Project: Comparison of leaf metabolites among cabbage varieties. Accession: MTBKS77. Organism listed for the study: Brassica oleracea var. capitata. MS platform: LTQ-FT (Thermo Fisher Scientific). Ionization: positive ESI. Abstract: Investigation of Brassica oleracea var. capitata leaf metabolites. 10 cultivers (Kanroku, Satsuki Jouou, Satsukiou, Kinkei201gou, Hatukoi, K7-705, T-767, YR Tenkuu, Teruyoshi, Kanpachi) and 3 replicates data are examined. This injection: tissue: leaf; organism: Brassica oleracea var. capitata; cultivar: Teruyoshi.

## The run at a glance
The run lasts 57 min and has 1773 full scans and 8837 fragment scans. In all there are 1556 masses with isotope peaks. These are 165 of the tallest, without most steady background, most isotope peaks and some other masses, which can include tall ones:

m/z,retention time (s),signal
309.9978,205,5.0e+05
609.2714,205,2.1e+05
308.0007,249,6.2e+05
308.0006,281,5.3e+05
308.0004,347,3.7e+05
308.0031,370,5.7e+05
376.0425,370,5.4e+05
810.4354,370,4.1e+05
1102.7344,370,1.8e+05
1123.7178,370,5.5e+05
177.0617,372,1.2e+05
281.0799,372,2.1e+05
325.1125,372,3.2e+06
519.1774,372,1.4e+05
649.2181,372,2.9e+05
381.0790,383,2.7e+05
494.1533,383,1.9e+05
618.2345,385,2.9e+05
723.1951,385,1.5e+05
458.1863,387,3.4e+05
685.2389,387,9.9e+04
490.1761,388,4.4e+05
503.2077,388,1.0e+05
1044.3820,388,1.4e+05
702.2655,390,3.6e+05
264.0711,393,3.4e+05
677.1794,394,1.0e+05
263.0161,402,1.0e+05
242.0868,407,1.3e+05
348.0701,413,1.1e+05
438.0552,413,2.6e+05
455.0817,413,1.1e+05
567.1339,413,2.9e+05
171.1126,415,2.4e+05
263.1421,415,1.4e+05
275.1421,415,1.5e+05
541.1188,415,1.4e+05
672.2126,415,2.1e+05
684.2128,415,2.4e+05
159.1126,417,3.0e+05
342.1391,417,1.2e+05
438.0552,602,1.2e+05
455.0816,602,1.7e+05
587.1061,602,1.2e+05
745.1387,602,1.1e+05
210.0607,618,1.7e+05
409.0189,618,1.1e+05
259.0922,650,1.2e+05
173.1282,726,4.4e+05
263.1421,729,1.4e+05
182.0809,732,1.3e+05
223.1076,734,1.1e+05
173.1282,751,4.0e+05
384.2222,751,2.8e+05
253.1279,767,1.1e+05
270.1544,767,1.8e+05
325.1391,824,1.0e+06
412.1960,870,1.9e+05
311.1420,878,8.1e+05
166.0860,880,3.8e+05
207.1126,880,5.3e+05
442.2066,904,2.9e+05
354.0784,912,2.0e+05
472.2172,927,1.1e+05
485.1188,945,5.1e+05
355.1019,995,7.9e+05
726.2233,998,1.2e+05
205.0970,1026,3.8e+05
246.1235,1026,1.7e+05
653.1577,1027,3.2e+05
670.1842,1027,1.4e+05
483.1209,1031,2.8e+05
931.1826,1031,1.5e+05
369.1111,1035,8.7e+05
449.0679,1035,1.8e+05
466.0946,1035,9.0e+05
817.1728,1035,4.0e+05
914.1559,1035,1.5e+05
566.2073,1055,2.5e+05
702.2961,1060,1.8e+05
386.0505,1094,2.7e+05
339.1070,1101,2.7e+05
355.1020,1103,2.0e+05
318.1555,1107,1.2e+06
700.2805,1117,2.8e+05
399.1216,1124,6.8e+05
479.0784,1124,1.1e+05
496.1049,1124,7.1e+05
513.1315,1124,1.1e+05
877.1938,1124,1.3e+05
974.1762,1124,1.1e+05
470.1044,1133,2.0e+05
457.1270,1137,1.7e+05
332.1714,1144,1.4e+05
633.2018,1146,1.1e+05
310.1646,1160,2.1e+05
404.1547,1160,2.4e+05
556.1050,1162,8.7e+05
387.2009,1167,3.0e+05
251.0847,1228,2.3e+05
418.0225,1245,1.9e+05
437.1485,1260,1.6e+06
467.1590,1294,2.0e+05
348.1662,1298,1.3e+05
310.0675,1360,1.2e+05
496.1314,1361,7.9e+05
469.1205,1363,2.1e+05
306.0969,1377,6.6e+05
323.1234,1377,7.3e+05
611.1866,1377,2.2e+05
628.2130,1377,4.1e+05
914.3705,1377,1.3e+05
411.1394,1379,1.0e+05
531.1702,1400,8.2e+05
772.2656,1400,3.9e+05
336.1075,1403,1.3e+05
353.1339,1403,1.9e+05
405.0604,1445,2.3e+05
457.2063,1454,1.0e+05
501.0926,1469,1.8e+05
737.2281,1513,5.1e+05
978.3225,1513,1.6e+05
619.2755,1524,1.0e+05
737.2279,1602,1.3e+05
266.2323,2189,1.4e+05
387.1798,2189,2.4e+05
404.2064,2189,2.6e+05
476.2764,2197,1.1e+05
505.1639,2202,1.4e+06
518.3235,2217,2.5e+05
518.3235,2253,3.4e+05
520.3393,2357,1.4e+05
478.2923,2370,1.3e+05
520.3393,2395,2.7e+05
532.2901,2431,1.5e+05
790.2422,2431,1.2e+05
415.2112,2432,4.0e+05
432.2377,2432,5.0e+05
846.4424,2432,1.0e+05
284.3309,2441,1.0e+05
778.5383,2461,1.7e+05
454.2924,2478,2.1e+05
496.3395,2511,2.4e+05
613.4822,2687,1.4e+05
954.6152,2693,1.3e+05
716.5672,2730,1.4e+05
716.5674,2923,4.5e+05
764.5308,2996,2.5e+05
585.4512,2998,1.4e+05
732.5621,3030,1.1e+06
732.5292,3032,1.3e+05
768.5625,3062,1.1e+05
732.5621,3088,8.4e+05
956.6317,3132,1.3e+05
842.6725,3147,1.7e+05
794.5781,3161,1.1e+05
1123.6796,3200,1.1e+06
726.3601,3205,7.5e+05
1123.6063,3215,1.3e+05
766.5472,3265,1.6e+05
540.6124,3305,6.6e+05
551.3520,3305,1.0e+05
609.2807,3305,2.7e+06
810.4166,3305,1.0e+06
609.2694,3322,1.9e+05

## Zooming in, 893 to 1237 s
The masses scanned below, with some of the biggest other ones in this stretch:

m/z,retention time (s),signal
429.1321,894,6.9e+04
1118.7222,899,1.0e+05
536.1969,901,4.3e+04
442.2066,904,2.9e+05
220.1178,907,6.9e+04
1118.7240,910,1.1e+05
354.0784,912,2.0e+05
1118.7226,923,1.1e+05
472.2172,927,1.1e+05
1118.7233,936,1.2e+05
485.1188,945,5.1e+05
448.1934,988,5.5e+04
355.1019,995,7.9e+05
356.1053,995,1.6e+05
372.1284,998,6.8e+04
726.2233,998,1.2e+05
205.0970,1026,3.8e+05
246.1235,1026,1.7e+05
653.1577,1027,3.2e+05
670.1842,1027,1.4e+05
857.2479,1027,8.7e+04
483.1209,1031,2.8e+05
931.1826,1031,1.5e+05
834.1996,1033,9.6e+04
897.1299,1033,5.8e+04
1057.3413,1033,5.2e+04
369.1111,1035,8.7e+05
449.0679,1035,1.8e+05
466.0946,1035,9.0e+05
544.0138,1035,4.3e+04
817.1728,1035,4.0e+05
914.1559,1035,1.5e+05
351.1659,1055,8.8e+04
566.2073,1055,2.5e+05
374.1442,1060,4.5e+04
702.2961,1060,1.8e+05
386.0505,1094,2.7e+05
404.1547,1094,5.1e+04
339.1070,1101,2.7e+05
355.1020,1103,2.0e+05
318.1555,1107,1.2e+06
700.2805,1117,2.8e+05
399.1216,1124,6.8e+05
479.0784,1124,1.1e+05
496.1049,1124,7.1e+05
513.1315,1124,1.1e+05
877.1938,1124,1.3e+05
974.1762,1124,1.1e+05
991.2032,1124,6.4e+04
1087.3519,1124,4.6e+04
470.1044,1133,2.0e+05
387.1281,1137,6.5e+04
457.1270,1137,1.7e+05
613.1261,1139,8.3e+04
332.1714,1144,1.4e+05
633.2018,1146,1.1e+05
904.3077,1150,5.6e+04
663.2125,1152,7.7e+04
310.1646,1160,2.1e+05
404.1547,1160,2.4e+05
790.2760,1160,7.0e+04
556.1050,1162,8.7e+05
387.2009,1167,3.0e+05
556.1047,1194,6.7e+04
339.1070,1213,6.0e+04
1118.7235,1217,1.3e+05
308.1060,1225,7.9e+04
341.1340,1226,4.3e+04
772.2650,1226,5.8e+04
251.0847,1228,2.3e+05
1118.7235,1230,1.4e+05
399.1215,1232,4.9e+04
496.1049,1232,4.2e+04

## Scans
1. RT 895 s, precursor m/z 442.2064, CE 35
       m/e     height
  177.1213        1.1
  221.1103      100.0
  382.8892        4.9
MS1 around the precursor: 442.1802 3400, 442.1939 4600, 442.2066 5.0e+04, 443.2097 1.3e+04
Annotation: Reads as siloxane background ion. This scan alone may not settle the call.

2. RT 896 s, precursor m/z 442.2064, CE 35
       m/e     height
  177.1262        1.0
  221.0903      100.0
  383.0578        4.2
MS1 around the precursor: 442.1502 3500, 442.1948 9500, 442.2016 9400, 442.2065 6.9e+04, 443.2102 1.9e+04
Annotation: Reads as siloxane background ion. This scan alone may not settle the call.

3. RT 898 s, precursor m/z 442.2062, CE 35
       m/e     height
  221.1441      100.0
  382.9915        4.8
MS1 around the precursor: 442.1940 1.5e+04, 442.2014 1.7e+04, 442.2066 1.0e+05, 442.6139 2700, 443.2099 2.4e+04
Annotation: Reads as siloxane background ion. This scan alone may not settle the call.

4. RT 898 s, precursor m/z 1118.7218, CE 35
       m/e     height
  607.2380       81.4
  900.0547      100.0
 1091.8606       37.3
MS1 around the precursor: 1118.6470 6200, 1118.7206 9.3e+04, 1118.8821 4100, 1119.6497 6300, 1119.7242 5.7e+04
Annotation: Tentative composition C60H96N9O11+. This ion alone may not settle the call. Some main peaks are unassigned, so the spectrum may be mixed.

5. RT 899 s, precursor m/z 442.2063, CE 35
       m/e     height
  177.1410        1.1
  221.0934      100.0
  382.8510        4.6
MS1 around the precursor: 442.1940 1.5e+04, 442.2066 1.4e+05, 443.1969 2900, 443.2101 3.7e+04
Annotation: Reads as siloxane background ion. This scan alone may not settle the call.

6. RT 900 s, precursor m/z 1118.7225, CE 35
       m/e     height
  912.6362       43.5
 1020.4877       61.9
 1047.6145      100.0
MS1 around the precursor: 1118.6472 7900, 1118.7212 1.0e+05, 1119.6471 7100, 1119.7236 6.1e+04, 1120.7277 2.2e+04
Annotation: Tentative composition C60H96N9O11+. This ion alone may not settle the call. Some main peaks are unassigned, so the spectrum may be mixed.

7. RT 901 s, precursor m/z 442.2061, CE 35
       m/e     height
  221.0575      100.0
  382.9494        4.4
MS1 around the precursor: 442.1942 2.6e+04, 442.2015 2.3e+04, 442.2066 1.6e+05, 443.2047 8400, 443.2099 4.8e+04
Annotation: Reads as siloxane background ion. This scan alone may not settle the call.

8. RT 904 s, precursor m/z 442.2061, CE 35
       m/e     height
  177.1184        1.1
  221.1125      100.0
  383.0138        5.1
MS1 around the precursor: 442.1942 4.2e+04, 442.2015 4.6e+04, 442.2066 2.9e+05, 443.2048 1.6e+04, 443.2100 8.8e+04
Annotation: Reads as siloxane background ion. This scan alone may not settle the call.

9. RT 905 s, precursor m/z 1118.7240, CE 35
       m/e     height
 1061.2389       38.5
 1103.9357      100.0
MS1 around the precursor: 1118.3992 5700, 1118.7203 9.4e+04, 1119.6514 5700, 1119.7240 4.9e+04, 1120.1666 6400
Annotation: Tentative composition C60H96N9O11+. This ion alone may not settle the call. Some main peaks are unassigned, so the spectrum may be mixed.

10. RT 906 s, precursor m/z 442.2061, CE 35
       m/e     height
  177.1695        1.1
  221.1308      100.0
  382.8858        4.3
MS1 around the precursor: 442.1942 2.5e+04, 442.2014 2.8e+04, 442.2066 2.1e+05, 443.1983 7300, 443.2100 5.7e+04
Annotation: Reads as siloxane background ion. This scan alone may not settle the call.

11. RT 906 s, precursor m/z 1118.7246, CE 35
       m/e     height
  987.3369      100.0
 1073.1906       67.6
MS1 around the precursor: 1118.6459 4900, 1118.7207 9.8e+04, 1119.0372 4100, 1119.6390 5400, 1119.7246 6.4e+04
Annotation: Tentative composition C60H96N9O11+. This ion alone may not settle the call. Some main peaks are unassigned, so the spectrum may be mixed.

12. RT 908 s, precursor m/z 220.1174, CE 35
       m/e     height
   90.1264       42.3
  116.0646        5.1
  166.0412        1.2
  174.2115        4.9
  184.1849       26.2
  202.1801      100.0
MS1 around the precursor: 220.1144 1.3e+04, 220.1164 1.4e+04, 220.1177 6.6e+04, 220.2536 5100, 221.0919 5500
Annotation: Composition C9H18NO5+; not identified further. This scan alone may not settle the call. Some main peaks are unassigned, so the spectrum may be mixed.

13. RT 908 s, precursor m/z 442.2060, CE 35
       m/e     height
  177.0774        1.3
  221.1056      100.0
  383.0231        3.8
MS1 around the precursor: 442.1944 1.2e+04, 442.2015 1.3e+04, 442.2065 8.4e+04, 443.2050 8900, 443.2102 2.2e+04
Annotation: Reads as siloxane background ion. This scan alone may not settle the call.

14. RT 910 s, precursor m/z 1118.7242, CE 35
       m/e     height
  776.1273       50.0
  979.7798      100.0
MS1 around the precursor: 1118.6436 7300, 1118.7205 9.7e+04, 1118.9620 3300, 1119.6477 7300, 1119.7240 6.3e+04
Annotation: Tentative composition C60H96N9O11+. This ion alone may not settle the call. Some main peaks are unassigned, so the spectrum may be mixed.

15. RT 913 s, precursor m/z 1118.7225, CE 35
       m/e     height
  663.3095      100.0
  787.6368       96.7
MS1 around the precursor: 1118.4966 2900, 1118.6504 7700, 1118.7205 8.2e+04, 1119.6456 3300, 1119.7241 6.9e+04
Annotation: Tentative composition C60H96N9O11+. This ion alone may not settle the call.

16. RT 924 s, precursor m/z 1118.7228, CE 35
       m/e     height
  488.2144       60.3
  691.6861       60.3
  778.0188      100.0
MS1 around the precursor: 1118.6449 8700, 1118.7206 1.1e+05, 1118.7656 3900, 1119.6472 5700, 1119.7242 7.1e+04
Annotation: Tentative composition C60H96N9O11+. This ion alone may not settle the call.

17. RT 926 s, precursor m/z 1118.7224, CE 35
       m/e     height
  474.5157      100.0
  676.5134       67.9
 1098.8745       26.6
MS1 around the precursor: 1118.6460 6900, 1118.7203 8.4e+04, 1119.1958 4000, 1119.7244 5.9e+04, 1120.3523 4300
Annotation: Tentative composition C60H96N9O11+. This ion alone may not settle the call.

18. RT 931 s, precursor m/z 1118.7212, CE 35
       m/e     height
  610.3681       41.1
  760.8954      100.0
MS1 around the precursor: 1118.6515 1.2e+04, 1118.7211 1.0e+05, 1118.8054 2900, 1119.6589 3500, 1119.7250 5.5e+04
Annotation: Tentative composition C60H96N9O11+. This ion alone may not settle the call. Some main peaks are unassigned, so the spectrum may be mixed.

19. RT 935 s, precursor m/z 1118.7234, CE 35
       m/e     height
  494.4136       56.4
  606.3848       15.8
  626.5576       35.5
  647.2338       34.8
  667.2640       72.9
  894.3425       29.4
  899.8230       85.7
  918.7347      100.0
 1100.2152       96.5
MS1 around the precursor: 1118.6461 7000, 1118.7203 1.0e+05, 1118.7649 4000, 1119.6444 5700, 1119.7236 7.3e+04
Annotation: Tentative composition C60H96N9O11+. This ion alone may not settle the call.

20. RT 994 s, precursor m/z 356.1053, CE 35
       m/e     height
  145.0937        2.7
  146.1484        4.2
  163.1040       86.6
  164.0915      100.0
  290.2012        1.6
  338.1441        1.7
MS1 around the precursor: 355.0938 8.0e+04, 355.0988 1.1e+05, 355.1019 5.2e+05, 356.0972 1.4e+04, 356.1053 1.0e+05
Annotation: Composition C16H19O9+; not identified further. What was isolated is the M+1 isotope of that ion.

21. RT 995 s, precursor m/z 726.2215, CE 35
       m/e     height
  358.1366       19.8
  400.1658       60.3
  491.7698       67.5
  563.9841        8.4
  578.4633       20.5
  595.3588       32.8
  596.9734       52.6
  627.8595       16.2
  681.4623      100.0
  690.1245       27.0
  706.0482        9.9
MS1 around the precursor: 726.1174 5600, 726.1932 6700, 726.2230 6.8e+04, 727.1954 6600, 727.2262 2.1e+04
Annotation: Tentative composition C32H40NO18+. This ion alone may not settle the call. Some main peaks are unassigned, so the spectrum may be mixed.

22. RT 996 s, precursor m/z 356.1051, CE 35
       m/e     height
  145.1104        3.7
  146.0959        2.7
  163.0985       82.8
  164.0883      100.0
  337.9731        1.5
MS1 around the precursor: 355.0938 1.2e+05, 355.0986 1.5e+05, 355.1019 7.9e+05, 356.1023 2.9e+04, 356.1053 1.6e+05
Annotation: Tentative composition C16H19O9+. What was isolated is the M+1 isotope of that ion.

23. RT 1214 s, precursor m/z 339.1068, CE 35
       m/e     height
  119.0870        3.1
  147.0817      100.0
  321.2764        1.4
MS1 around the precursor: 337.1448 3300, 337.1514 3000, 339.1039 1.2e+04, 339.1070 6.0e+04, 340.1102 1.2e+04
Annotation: Reads as siloxane background ion. This scan alone may not settle the call.

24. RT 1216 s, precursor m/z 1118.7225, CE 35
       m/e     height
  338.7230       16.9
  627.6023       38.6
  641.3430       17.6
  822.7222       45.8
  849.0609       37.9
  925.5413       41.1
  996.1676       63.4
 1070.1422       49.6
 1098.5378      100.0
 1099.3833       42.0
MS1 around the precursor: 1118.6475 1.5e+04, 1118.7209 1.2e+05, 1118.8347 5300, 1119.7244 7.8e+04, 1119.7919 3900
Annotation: Tentative composition C60H96N9O11+. This ion alone may not settle the call. Some main peaks are unassigned, so the spectrum may be mixed.

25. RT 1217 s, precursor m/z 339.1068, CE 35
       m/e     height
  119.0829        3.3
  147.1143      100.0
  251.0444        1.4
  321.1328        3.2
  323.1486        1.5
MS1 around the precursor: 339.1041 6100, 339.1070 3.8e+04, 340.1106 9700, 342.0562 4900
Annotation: Reads as siloxane background ion. This scan alone may not settle the call.

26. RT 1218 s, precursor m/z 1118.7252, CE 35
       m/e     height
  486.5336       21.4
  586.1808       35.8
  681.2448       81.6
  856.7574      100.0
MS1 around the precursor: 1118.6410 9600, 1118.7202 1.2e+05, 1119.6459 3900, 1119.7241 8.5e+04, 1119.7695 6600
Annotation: Tentative composition C60H96N9O11+. This ion alone may not settle the call.

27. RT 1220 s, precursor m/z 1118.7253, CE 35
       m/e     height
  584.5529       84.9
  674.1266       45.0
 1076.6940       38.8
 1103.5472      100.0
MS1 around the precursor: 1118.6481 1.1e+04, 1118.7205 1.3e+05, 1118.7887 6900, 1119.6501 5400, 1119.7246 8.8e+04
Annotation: Tentative composition C60H96N9O11+. This ion alone may not settle the call. Some main peaks are unassigned, so the spectrum may be mixed.

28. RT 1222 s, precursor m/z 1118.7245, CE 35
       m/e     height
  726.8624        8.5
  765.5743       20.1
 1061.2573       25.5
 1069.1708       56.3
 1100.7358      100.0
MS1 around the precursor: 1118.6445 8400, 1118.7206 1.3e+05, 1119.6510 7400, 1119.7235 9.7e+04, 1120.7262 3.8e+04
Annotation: Tentative composition C60H96N9O11+. This ion alone may not settle the call. Some main peaks are unassigned, so the spectrum may be mixed.

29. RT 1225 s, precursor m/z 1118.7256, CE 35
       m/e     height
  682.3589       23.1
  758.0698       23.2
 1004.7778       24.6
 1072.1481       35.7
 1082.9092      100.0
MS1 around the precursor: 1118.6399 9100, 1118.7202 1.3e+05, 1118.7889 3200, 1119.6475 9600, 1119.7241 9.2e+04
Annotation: Tentative composition C60H96N9O11+. This ion alone may not settle the call. Some main peaks are unassigned, so the spectrum may be mixed.

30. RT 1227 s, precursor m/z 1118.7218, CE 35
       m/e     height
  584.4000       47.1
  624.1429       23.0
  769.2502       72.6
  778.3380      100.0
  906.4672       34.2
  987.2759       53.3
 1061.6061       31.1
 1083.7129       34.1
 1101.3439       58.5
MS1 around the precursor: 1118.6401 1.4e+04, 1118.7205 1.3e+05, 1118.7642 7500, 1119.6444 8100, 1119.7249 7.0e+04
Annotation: Tentative composition C60H96N9O11+. This ion alone may not settle the call. Some main peaks are unassigned, so the spectrum may be mixed.

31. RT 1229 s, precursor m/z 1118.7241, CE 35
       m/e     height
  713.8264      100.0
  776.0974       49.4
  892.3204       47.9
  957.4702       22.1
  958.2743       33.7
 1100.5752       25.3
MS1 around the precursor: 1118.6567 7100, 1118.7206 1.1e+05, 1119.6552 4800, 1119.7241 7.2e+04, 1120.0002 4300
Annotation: Composition C60H96N9O11+; not identified further. This ion alone may not settle the call. Some main peaks are unassigned, so the spectrum may be mixed.

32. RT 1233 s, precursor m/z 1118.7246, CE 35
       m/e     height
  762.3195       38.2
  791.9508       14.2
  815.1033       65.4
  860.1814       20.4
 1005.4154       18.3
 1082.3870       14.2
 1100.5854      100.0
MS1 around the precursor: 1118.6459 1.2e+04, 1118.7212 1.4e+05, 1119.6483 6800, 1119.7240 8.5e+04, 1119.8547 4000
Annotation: Tentative composition C60H96N9O11+. This ion alone may not settle the call. Some main peaks are unassigned, so the spectrum may be mixed.

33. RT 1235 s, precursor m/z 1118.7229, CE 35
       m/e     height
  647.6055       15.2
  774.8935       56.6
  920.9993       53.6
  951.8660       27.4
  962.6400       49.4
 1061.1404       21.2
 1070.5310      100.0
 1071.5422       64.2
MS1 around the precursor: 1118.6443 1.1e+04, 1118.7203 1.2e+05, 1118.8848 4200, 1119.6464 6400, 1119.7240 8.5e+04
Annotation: Tentative composition C60H96N9O11+. This ion alone may not settle the call. Some main peaks are unassigned, so the spectrum may be mixed.

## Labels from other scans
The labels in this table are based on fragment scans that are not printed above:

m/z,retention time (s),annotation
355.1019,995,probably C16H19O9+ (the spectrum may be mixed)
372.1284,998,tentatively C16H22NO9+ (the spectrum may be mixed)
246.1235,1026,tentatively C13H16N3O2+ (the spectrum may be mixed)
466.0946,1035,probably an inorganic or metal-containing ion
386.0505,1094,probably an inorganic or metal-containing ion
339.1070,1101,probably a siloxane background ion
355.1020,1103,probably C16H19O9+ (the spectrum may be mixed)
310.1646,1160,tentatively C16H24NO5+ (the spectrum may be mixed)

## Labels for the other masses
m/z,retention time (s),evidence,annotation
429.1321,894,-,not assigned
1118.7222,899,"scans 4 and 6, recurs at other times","tentatively C60H96N9O11+ (the spectrum may be mixed) (perhaps background, or a peak's tail)"
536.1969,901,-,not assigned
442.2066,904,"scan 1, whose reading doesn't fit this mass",not assigned
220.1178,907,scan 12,probably C9H18NO5+ (the spectrum may be mixed)
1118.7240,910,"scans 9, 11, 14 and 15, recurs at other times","tentatively C60H96N9O11+ (the spectrum may be mixed) (perhaps background, or a peak's tail)"
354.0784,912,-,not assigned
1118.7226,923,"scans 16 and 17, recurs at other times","tentatively C60H96N9O11+ (perhaps background, or a peak's tail)"
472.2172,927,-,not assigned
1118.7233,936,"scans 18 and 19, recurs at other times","tentatively C60H96N9O11+ (the spectrum may be mixed) (perhaps background, or a peak's tail)"
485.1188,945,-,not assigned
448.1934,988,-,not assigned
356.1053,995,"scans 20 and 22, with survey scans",probably an isotope peak of 355.1019
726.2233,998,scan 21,tentatively C32H40NO18+ (the spectrum may be mixed)
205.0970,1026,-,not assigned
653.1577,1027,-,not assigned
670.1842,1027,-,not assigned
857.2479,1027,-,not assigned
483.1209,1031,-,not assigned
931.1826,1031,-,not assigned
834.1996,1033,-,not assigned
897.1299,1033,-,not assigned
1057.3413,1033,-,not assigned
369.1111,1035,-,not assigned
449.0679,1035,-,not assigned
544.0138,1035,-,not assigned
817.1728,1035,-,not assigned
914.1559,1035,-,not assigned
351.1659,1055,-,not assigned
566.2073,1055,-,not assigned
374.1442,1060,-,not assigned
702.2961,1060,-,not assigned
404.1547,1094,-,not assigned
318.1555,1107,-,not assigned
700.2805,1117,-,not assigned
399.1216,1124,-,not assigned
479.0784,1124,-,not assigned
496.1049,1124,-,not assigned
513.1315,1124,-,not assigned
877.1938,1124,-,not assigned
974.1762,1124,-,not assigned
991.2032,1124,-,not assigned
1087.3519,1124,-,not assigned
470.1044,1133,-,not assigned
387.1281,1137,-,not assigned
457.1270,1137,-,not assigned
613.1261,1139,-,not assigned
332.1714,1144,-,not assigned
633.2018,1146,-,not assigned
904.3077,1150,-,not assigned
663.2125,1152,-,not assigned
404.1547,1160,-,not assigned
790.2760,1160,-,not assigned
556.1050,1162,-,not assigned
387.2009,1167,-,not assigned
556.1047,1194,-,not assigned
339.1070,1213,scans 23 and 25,probably a siloxane background ion
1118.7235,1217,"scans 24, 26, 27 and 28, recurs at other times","tentatively C60H96N9O11+ (the spectrum may be mixed) (perhaps background, or a peak's tail)"
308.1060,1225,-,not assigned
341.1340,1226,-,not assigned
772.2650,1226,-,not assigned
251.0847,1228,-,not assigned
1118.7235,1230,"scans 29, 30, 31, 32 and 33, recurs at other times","tentatively C60H96N9O11+ (the spectrum may be mixed) (perhaps background, or a peak's tail)"
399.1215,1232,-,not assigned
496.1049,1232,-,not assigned